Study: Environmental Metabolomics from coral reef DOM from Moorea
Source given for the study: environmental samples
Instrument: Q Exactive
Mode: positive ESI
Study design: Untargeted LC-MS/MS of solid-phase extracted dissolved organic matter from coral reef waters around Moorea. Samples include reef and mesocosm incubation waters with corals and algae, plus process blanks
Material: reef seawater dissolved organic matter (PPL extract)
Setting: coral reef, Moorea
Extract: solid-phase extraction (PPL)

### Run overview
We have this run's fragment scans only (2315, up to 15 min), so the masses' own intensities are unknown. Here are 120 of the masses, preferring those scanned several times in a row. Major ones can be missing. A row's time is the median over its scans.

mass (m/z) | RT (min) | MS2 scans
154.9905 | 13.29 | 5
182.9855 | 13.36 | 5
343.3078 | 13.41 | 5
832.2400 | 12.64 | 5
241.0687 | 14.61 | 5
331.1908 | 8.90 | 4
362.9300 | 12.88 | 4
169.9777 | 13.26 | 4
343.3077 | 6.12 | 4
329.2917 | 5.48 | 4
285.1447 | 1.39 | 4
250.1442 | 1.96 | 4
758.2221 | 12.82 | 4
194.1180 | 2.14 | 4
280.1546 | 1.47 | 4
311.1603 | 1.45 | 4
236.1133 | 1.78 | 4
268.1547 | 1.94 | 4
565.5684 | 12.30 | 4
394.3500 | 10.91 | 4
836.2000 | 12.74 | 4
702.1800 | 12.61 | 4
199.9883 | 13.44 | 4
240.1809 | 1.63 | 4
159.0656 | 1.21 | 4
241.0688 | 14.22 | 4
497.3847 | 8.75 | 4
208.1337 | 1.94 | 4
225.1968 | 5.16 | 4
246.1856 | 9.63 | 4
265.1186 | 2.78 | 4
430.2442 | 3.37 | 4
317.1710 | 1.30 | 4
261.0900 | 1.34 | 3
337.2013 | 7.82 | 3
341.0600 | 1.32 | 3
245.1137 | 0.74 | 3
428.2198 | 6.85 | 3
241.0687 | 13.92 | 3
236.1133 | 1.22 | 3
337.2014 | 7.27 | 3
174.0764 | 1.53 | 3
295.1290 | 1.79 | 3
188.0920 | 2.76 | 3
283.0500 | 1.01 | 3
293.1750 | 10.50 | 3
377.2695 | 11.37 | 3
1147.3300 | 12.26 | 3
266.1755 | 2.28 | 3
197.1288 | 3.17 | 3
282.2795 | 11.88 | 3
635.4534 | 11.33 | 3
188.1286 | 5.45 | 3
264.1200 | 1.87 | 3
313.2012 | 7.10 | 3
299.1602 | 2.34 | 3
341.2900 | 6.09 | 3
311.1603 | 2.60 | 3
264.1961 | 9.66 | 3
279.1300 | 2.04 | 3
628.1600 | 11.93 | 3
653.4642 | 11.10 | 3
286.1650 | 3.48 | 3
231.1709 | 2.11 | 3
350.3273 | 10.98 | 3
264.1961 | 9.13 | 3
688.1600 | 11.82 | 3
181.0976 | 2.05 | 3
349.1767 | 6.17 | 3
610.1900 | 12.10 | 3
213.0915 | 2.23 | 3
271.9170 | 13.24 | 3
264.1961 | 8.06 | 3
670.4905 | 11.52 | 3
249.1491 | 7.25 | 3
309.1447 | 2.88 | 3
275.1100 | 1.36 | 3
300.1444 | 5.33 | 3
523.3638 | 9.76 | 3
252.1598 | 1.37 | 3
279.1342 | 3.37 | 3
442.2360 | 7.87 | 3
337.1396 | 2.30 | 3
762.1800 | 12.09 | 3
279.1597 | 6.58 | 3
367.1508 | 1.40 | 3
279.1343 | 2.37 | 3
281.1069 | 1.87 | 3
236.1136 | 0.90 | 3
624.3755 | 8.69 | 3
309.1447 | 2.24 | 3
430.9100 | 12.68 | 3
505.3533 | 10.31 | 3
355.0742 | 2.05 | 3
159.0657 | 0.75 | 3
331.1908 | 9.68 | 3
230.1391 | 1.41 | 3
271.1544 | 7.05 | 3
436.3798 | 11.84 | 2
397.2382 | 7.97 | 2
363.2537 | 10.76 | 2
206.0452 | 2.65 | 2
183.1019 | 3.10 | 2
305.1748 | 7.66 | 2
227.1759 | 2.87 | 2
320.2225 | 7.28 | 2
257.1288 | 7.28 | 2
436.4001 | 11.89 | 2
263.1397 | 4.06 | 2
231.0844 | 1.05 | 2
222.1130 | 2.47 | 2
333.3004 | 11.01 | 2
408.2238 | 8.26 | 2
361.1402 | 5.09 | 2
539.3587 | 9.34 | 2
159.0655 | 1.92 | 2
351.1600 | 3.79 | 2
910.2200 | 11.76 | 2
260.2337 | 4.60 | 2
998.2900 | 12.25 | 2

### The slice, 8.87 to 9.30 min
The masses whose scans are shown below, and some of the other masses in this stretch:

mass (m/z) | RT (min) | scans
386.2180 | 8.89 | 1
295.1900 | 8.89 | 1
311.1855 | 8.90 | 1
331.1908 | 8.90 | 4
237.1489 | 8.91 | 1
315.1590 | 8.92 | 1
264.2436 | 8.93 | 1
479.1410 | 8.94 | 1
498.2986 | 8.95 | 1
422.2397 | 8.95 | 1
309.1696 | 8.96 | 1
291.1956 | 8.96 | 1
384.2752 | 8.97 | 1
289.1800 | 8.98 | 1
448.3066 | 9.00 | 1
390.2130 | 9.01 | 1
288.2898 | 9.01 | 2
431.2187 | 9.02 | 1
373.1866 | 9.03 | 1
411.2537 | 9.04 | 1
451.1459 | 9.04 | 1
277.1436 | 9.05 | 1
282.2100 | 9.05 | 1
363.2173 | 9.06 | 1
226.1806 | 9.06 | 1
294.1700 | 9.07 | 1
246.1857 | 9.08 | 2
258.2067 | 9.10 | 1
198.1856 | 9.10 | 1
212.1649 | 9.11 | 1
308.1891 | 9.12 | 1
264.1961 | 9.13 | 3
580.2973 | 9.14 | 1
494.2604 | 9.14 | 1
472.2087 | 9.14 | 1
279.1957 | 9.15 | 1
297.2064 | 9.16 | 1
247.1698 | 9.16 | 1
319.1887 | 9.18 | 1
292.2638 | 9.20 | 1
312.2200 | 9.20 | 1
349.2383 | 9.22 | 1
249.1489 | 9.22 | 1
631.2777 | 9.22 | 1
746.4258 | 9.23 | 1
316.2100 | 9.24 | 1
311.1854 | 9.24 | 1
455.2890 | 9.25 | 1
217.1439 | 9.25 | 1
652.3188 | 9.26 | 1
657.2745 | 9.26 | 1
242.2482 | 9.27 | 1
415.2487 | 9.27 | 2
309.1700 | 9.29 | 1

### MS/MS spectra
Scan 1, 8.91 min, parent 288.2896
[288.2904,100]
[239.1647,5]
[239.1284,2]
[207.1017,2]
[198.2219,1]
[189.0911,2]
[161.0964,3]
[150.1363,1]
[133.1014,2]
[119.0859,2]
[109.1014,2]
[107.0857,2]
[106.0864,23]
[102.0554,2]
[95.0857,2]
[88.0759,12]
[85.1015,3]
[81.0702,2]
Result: Composition C17H38NO2+; not identified further. A better scan would help confirm this.
Fragment ions: 81.0702: C6H9+; 85.1015: C6H13+; 95.0857: C7H11+; 107.0857: C8H11+; 109.1014: C8H13+; 198.2219: C13H28N+ (loss of C4H10O2); 288.2904: C17H38NO2+ precursor

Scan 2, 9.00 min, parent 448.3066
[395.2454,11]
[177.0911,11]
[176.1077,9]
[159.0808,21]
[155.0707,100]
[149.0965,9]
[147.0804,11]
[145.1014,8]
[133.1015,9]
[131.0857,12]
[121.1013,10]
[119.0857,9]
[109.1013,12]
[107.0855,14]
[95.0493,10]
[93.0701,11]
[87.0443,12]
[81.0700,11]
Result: Composition C26H42NO5+; not identified further.
Fragment ions: 81.0700: C6H9+; 87.0443: C4H7O2+; 93.0701: C7H9+; 95.0493: C6H7O+; 107.0855: C8H11+; 109.1013: C8H13+; 119.0857: C9H11+; 121.1013: C9H13+; 131.0857: C10H11+; 133.1015: C10H13+; 145.1014: C11H13+; 147.0804: C10H11O+; 149.0965: C10H13O+; 155.0707: C8H11O3+; 159.0808: C11H11O+; 176.1077: C11H14NO+; 177.0911: C11H13O2+

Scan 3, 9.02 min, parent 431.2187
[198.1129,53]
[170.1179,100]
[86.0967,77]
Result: Formula candidates: C23H31N2O6+, score 0.89. Top candidate: [M+H]+ of C23H30N2O6. Under C23H31N2O6+: assigned ions: 198.1129 C10H16NO3+, 170.1179 C9H16NO2+, 86.0967 C5H12N+.

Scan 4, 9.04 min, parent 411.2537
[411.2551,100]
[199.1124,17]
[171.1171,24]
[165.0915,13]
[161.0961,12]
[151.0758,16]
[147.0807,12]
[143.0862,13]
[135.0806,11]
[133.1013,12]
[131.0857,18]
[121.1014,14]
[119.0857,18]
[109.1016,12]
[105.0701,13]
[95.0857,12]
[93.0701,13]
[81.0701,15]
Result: Composition C26H35O4+; not identified further.
Fragment ions: 81.0701: C6H9+; 93.0701: C7H9+; 95.0857: C7H11+; 105.0701: C8H9+; 109.1016: C8H13+; 119.0857: C9H11+; 121.1014: C9H13+; 131.0857: C10H11+; 133.1013: C10H13+; 135.0806: C9H11O+; 143.0862: C11H11+; 147.0807: C10H11O+; 151.0758: C9H11O2+; 161.0961: C11H13O+; 165.0915: C10H13O2+; 171.1171: C13H15+; 199.1124: C14H15O+; 411.2551: C26H35O4+ precursor

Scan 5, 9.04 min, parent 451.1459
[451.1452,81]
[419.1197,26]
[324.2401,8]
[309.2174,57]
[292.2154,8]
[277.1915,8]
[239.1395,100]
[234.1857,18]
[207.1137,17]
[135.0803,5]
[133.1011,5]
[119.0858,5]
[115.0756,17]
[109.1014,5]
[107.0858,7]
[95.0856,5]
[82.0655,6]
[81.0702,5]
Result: Neutral losses: CH4O to 419.1197. Small ions: 115.0756 C6H11O2+, 109.1014 C8H13+, 107.0858 C8H11+, 95.0856 C7H11+, 82.0655 C5H8N+, 81.0702 C6H9+.

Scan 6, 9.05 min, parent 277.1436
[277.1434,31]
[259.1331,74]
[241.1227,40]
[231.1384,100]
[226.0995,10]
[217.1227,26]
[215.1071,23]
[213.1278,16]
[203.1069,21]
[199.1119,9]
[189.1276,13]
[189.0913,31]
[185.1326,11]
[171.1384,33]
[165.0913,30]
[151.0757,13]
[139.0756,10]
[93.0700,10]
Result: Composition C16H21O4+; not identified further.
Fragment ions: 93.0700: C7H9+ (loss of C9H12O4); 139.0756: C8H11O2+ (loss of C8H10O2); 151.0757: C9H11O2+ (loss of C7H10O2); 165.0913: C10H13O2+ (loss of C6H8O2); 185.1326: C14H17+ (loss of C2H4O4); 189.0913: C12H13O2+ (loss of C4H8O2); 189.1276: C13H17O+ (loss of C3H4O3); 199.1119: C14H15O+ (loss of C2H6O3); 203.1069: C13H15O2+ (loss of C3H6O2); 213.1278: C15H17O+ (loss of CH2O2 + H2O); 215.1071: C14H15O2+ (loss of C2H6O2); 217.1227: C14H17O2+ (loss of C2H4O2); 226.0995: C15H14O2+•; 231.1384: C15H19O2+ (loss of CH2O2); 241.1227: C16H17O2+ (loss of 2 H2O); 259.1331: C16H19O3+ (loss of H2O); 277.1434: C16H21O4+ precursor

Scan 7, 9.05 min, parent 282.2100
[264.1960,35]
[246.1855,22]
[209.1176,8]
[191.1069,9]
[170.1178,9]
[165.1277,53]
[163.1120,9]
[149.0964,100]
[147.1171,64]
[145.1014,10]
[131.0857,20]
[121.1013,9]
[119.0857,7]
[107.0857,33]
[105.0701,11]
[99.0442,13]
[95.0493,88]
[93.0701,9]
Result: No annotation.

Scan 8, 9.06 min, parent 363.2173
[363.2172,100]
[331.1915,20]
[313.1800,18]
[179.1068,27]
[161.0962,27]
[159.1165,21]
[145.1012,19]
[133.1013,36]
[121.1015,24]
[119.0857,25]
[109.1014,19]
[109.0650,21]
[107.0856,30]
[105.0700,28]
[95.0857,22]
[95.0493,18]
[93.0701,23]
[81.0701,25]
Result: Composition C21H31O5+; not identified further.
Fragment ions: 81.0701: C6H9+; 93.0701: C7H9+; 95.0493: C6H7O+; 95.0857: C7H11+; 105.0700: C8H9+; 107.0856: C8H11+; 109.0650: C7H9O+; 109.1014: C8H13+; 119.0857: C9H11+; 121.1015: C9H13+; 133.1013: C10H13+; 145.1012: C11H13+; 159.1165: C12H15+; 161.0962: C11H13O+; 179.1068: C11H15O2+ (loss of C10H16O3); 313.1800: C20H25O3+; 331.1915: C20H27O4+ (loss of CH4O); 363.2172: C21H31O5+ precursor

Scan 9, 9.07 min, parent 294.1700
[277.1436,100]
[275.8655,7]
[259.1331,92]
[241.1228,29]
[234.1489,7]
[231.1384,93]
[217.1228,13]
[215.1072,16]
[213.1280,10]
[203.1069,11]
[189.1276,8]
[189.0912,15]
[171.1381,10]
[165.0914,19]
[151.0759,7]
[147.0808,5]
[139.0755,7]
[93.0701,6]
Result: C16H24NO4+; most likely C16H20O4 as [M+NH4]+. No structure assigned.
Structure candidates for C16H20O4 [M+NH4]+, most likely first: 24% CC1=C(C)C(=O)C(CCC2(C)CCC(=O)O2)=C(C)C1=O; 16% CC(=CCC1=C(C)C(=O)C(C)=C(C)C1=O)CCC(=O)O; 60% none of these
Fragment ions: 93.0701: C7H9+; 139.0755: C8H11O2+ (loss of C8H13NO2); 147.0808: C10H11O+ (loss of C6H13NO3); 151.0759: C9H11O2+ (loss of C7H13NO2); 165.0914: C10H13O2+ (loss of C6H11NO2); 171.1381: C10H19O2+ (loss of C6H5NO2); 189.0912: C12H13O2+ (loss of C4H11NO2); 189.1276: C13H17O+ (loss of C3H7NO3); 203.1069: C13H15O2+ (loss of C3H9NO2); 213.1280: C15H17O+; 215.1072: C14H15O2+; 217.1228: C14H17O2+ (loss of C2H7NO2); 231.1384: C15H19O2+ (loss of CH5NO2); 234.1489: C14H20NO2+ (loss of C2H4O2); 241.1228: C16H17O2+ (loss of 2 H2O + NH3); 259.1331: C16H19O3+ (loss of H2O + NH3); 277.1436: C16H21O4+ (loss of NH3)

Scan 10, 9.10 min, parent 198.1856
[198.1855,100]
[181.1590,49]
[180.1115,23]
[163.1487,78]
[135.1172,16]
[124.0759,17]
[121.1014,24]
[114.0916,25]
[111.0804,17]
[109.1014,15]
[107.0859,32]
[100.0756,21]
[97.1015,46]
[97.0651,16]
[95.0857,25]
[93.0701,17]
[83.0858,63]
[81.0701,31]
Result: Composition C12H24NO+; not identified further.
Fragment ions: 81.0701: C6H9+ (loss of C6H15NO); 83.0858: C6H11+ (loss of C6H13NO); 93.0701: C7H9+; 95.0857: C7H11+ (loss of C5H13NO); 97.0651: C6H9O+ (loss of C6H15N); 97.1015: C7H13+ (loss of C5H11NO); 100.0756: C5H10NO+ (loss of C7H14); 107.0859: C8H11+; 109.1014: C8H13+ (loss of C4H11NO); 111.0804: C7H11O+ (loss of C5H13N); 114.0916: C6H12NO+ (loss of C6H12); 121.1014: C9H13+; 135.1172: C10H15+; 163.1487: C12H19+ (loss of H2O + NH3); 181.1590: C12H21O+ (loss of NH3); 198.1855: C12H24NO+ precursor

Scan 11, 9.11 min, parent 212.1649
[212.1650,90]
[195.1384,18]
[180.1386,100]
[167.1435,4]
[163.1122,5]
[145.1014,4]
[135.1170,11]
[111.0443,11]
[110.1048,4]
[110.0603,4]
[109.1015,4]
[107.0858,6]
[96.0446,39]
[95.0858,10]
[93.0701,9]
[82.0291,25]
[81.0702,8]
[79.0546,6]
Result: Composition C12H22NO2+; not identified further.
Fragment ions: 79.0546: C6H7+ (loss of C6H15NO2); 81.0702: C6H9+ (loss of C6H13NO2); 82.0291: C4H4NO+ (loss of C8H18O); 93.0701: C7H9+ (loss of C5H13NO2); 95.0858: C7H11+ (loss of C5H11NO2); 96.0446: C5H6NO+ (loss of C7H16O); 107.0858: C8H11+ (loss of C4H11NO2); 110.0603: C6H8NO+ (loss of C6H14O); 111.0443: C6H7O2+ (loss of C6H15N); 135.1170: C10H15+ (loss of C2H7NO2); 163.1122: C11H15O+; 167.1435: C11H19O+ (loss of CH3NO); 180.1386: C11H18NO+ (loss of CH4O); 195.1384: C12H19O2+ (loss of NH3); 212.1650: C12H22NO2+ precursor

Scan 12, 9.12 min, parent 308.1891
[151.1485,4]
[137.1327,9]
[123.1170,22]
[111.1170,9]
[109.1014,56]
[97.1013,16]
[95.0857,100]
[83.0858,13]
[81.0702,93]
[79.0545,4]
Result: Formula candidates: C14H30NO4S+, score 0.72; C17H27ClN3+, score 0.10. Top candidate: [M+H]+ of C14H29NO4S. Under C14H30NO4S+: fragments: 151.1485 C11H19+, 137.1327 C10H17+, 123.1170 C9H15+, 111.1170 C8H15+, 109.1014 C8H13+, 97.1013 C7H13+, 95.0857 C7H11+, 83.0858 C6H11+, 81.0702 C6H9+, 79.0545 C6H7+.

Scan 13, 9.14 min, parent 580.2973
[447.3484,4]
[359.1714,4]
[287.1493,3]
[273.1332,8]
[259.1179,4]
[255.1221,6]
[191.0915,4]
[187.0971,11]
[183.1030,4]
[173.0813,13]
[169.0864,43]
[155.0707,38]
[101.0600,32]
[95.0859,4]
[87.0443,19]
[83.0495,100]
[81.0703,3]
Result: C26H46NO13+; most likely C26H42O13 as [M+NH4]+. No structure assigned.
Fragment ions: 83.0495: C5H7O+; 87.0443: C4H7O2+; 95.0859: C7H11+; 101.0600: C5H9O2+; 155.0707: C8H11O3+; 169.0864: C9H13O3+; 173.0813: C8H13O4+; 187.0971: C9H15O4+; 259.1179: C12H19O6+; 273.1332: C13H21O6+

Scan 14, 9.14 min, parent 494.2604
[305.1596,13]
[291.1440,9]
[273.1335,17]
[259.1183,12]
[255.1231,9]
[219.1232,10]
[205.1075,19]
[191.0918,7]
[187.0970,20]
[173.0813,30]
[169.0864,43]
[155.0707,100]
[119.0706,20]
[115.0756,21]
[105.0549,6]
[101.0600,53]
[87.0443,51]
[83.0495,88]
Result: C22H40NO11+; most likely C22H36O11 as [M+NH4]+. No structure assigned.
Fragment ions: 83.0495: C5H7O+; 87.0443: C4H7O2+; 101.0600: C5H9O2+; 105.0549: C4H9O3+; 115.0756: C6H11O2+; 119.0706: C5H11O3+; 155.0707: C8H11O3+; 169.0864: C9H13O3+; 173.0813: C8H13O4+; 187.0970: C9H15O4+; 191.0918: C8H15O5+; 205.1075: C9H17O5+; 219.1232: C10H19O5+; 255.1231: C13H19O5+; 259.1183: C12H19O6+; 273.1335: C13H21O6+; 291.1440: C13H23O7+; 305.1596: C14H25O7+ (loss of C8H15NO4)

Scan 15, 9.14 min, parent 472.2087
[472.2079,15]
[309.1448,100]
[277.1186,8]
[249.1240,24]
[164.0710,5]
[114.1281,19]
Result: Best ion formula, uncertain: C24H30N3O7+.
Fragment ions: 114.1281: C7H16N+; 164.0710: C9H10NO2+; 249.1240: C13H17N2O3+; 277.1186: C14H17N2O4+ (loss of C10H13NO3); 309.1448: C15H21N2O5+ (loss of C9H9NO2); 472.2079: C24H30N3O7+ precursor

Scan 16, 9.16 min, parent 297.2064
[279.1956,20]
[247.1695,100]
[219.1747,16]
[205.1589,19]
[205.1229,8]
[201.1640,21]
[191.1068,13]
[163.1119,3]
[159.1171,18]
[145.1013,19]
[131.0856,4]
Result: Composition C17H29O4+; not identified further.
Fragment ions: 145.1013: C11H13+; 159.1171: C12H15+; 201.1640: C15H21+; 205.1589: C14H21O+ (loss of C3H8O3); 219.1747: C15H23O+ (loss of C2H6O3); 247.1695: C16H23O2+; 279.1956: C17H27O3+ (loss of H2O)

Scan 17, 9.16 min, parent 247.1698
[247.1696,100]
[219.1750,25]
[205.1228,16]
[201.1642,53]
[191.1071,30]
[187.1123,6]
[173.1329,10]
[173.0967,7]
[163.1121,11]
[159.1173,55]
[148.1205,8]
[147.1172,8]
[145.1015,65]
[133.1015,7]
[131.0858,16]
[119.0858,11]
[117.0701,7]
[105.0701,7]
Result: Composition C16H23O2+; not identified further.
Fragment ions: 105.0701: C8H9+ (loss of C8H14O2); 117.0701: C9H9+ (loss of C7H14O2); 119.0858: C9H11+ (loss of C7H12O2); 131.0858: C10H11+ (loss of C6H12O2); 133.1015: C10H13+ (loss of C6H10O2); 145.1015: C11H13+ (loss of C5H10O2); 147.1172: C11H15+ (loss of C5H8O2); 159.1173: C12H15+ (loss of C4H8O2); 163.1121: C11H15O+ (loss of C5H8O); 173.0967: C12H13O+ (loss of C4H10O); 173.1329: C13H17+ (loss of C3H6O2); 187.1123: C13H15O+ (loss of C3H8O); 191.1071: C12H15O2+ (loss of C4H8); 201.1642: C15H21+ (loss of CH2O2); 205.1228: C13H17O2+ (loss of C3H6); 219.1750: C15H23O+ (loss of CO); 247.1696: C16H23O2+ precursor

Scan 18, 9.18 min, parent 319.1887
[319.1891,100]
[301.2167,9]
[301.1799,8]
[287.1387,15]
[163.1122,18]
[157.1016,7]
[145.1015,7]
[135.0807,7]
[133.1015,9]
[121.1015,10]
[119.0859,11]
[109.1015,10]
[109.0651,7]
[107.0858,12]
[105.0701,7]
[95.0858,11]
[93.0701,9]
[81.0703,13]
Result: C17H28NaO4+; most likely C17H28O4 as [M+Na]+. No structure assigned. This ion alone may not settle the call.
Fragment ions: 81.0703: C6H9+; 93.0701: C7H9+; 95.0858: C7H11+; 105.0701: C8H9+; 107.0858: C8H11+; 109.0651: C7H9O+; 109.1015: C8H13+; 119.0859: C9H11+; 121.1015: C9H13+ (loss of C8H15NaO4); 133.1015: C10H13+ (loss of C7H15NaO4); 135.0807: C9H11O+ (loss of C8H17NaO3); 145.1015: C11H13+; 157.1016: C12H13+; 163.1122: C11H15O+ (loss of C6H13NaO3); 319.1891: C17H28NaO4+ precursor

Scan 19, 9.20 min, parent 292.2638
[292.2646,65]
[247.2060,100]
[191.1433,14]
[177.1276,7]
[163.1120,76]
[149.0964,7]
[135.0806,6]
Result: Composition C19H34NO+; not identified further.
Fragment ions: 135.0806: C9H11O+ (loss of C10H23N); 149.0964: C10H13O+ (loss of C9H21N); 163.1120: C11H15O+ (loss of C8H19N); 177.1276: C12H17O+ (loss of C7H17N); 191.1433: C13H19O+ (loss of C6H15N); 247.2060: C17H27O+ (loss of C2H7N); 292.2646: C19H34NO+ precursor

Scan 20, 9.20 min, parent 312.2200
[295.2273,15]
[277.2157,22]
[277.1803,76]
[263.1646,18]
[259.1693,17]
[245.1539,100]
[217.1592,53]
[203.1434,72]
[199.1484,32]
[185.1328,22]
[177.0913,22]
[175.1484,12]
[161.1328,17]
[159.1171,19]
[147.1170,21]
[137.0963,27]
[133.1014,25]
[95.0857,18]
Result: Best ion formula, uncertain: C17H30NO4+.
Fragment ions: 95.0857: C7H11+; 133.1014: C10H13+ (loss of C7H17NO4); 137.0963: C9H13O+ (loss of C8H17NO3); 147.1170: C11H15+ (loss of C6H15NO4); 159.1171: C12H15+; 161.1328: C12H17+ (loss of C5H13NO4); 175.1484: C13H19+ (loss of C4H11NO4); 185.1328: C14H17+; 199.1484: C15H19+; 203.1434: C14H19O+; 217.1592: C15H21O+; 245.1539: C16H21O2+; 259.1693: C17H23O2+ (loss of 2 H2O + NH3); 263.1646: C16H23O3+; 277.1803: C17H25O3+ (loss of H2O + NH3)

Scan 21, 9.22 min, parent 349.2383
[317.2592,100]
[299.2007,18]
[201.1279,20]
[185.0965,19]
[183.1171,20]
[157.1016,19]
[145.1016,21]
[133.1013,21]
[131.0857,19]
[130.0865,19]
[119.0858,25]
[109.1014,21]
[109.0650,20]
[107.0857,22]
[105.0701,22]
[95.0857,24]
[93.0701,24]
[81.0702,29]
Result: Composition C21H33O4+; not identified further.
Fragment ions: 81.0702: C6H9+; 93.0701: C7H9+; 95.0857: C7H11+; 105.0701: C8H9+; 107.0857: C8H11+; 109.0650: C7H9O+; 109.1014: C8H13+; 119.0858: C9H11+; 131.0857: C10H11+; 133.1013: C10H13+; 145.1016: C11H13+; 157.1016: C12H13+ (loss of C9H20O4); 183.1171: C14H15+; 185.0965: C13H13O+; 201.1279: C14H17O+ (loss of C7H16O3); 299.2007: C20H27O2+

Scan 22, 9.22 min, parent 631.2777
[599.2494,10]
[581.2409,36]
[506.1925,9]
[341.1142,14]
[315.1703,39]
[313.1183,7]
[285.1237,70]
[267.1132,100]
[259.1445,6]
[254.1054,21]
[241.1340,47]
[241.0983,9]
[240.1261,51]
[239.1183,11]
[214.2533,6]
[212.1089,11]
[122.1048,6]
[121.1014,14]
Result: C34H39N4O8+; most likely C34H38N4O8 as [M+H]+. No structure assigned. Class: Tetrapyrroles and derivatives.
Fragment ions: 121.1014: C9H13+; 239.1183: C15H15N2O+; 240.1261: C15H16N2O+•; 241.0983: C14H13N2O2+; 241.1340: C15H17N2O+; 254.1054: C15H14N2O2+•; 259.1445: C15H19N2O2+; 267.1132: C16H15N2O2+; 285.1237: C16H17N2O3+; 313.1183: C17H17N2O4+; 315.1703: C18H23N2O3+; 341.1142: C18H17N2O5+; 506.1925: C27H28N3O7+ (loss of C7H11NO); 581.2409: C33H33N4O6+

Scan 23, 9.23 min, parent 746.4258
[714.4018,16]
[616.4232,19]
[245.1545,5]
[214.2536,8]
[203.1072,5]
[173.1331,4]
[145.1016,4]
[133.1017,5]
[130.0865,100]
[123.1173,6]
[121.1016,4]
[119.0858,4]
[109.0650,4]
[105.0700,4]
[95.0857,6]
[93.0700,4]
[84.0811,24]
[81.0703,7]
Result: Small ions: 133.1017 C10H13+, 130.0865 C6H12NO2+, 123.1173 C9H15+, 95.0857 C7H11+, 84.0811 C5H10N+, 81.0703 C6H9+. Commonly read as 84.0811 (lysine or pipecolate immonium), though other structures fit.

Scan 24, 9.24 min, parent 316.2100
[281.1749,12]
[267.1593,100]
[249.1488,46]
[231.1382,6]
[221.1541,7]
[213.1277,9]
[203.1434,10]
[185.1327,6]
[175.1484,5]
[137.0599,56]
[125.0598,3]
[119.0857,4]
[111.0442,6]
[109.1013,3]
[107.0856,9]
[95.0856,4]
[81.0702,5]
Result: Small ions: 111.0442 C6H7O2+, 107.0856 C8H11+.

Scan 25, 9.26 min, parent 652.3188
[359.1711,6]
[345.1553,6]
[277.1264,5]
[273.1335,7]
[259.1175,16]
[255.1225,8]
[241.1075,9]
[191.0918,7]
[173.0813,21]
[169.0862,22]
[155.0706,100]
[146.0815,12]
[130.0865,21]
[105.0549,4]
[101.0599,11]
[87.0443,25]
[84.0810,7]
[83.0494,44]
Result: Composition C29H50NO15+; not identified further.
Fragment ions: 83.0494: C5H7O+; 87.0443: C4H7O2+; 101.0599: C5H9O2+; 105.0549: C4H9O3+; 155.0706: C8H11O3+; 169.0862: C9H13O3+; 173.0813: C8H13O4+; 191.0918: C8H15O5+; 241.1075: C12H17O5+; 255.1225: C13H19O5+; 259.1175: C12H19O6+; 273.1335: C13H21O6+; 345.1553: C16H25O8+; 359.1711: C17H27O8+

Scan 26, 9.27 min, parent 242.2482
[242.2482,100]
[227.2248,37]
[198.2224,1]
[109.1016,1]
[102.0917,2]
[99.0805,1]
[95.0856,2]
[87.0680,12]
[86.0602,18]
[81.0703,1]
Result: Composition C15H32NO+; not identified further.
Fragment ions: 86.0602: C4H8NO+ (loss of C11H24); 95.0856: C7H11+; 102.0917: C5H12NO+ (loss of C10H20); 242.2482: C15H32NO+ precursor

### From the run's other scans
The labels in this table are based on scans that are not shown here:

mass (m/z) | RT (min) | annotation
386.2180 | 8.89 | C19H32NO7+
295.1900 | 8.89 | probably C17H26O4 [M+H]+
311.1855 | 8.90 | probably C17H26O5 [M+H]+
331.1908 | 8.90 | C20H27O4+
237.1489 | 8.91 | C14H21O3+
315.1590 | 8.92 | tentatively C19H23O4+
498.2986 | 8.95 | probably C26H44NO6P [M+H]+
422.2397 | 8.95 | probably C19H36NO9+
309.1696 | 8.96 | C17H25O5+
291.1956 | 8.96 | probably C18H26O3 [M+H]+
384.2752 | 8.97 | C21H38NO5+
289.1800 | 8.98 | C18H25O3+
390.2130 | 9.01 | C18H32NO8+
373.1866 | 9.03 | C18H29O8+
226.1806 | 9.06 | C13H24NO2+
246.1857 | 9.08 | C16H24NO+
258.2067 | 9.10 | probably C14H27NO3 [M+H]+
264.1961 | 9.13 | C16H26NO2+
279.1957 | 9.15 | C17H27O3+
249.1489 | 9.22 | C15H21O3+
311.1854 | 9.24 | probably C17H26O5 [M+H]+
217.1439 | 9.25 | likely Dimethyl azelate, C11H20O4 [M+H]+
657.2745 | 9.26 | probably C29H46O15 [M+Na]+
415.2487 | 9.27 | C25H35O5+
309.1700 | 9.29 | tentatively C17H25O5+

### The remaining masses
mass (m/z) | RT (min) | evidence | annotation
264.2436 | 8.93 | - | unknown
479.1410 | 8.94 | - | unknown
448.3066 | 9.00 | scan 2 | C26H42NO5+
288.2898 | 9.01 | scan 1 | probably C17H38NO2+
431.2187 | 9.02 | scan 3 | unknown
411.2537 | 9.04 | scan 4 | C26H35O4+
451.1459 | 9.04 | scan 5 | unknown
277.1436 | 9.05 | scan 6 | C16H21O4+
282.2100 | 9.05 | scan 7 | unknown
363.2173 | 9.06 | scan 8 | C21H31O5+
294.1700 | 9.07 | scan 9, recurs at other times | probably C16H20O4 [M+NH4]+ (perhaps background, or a peak's tail)
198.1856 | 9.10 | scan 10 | C12H24NO+
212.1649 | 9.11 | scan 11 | C12H22NO2+
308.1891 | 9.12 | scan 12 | unknown
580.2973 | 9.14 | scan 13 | probably C26H42O13 [M+NH4]+
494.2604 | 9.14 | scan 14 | probably C22H36O11 [M+NH4]+
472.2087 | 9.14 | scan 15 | tentatively C24H30N3O7+
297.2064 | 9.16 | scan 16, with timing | probably [M+H]+ of the molecule that gives 319.1887 (C17H28O4)
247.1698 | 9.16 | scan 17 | C16H23O2+
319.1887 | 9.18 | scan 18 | probably C17H28O4 [M+Na]+
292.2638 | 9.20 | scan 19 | C19H34NO+
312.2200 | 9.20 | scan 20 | tentatively C17H30NO4+
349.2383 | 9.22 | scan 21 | C21H33O4+
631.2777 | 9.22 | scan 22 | probably C34H38N4O8 [M+H]+
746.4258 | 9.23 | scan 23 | unknown
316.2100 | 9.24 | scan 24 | unknown
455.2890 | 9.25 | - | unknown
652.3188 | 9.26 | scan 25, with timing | probably [M+NH4]+ of the molecule that gives 657.2745 (C29H46O15)
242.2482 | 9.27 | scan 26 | C15H32NO+

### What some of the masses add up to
- At 9.18 min, 2 masses probably come from one molecule, C17H28O4: 319.1887 [M+Na]+ and 297.2064 [M+H]+.
- At 9.26 min, 2 masses probably come from one molecule, C29H46O15: 657.2745 [M+Na]+ and 652.3188 [M+NH4]+.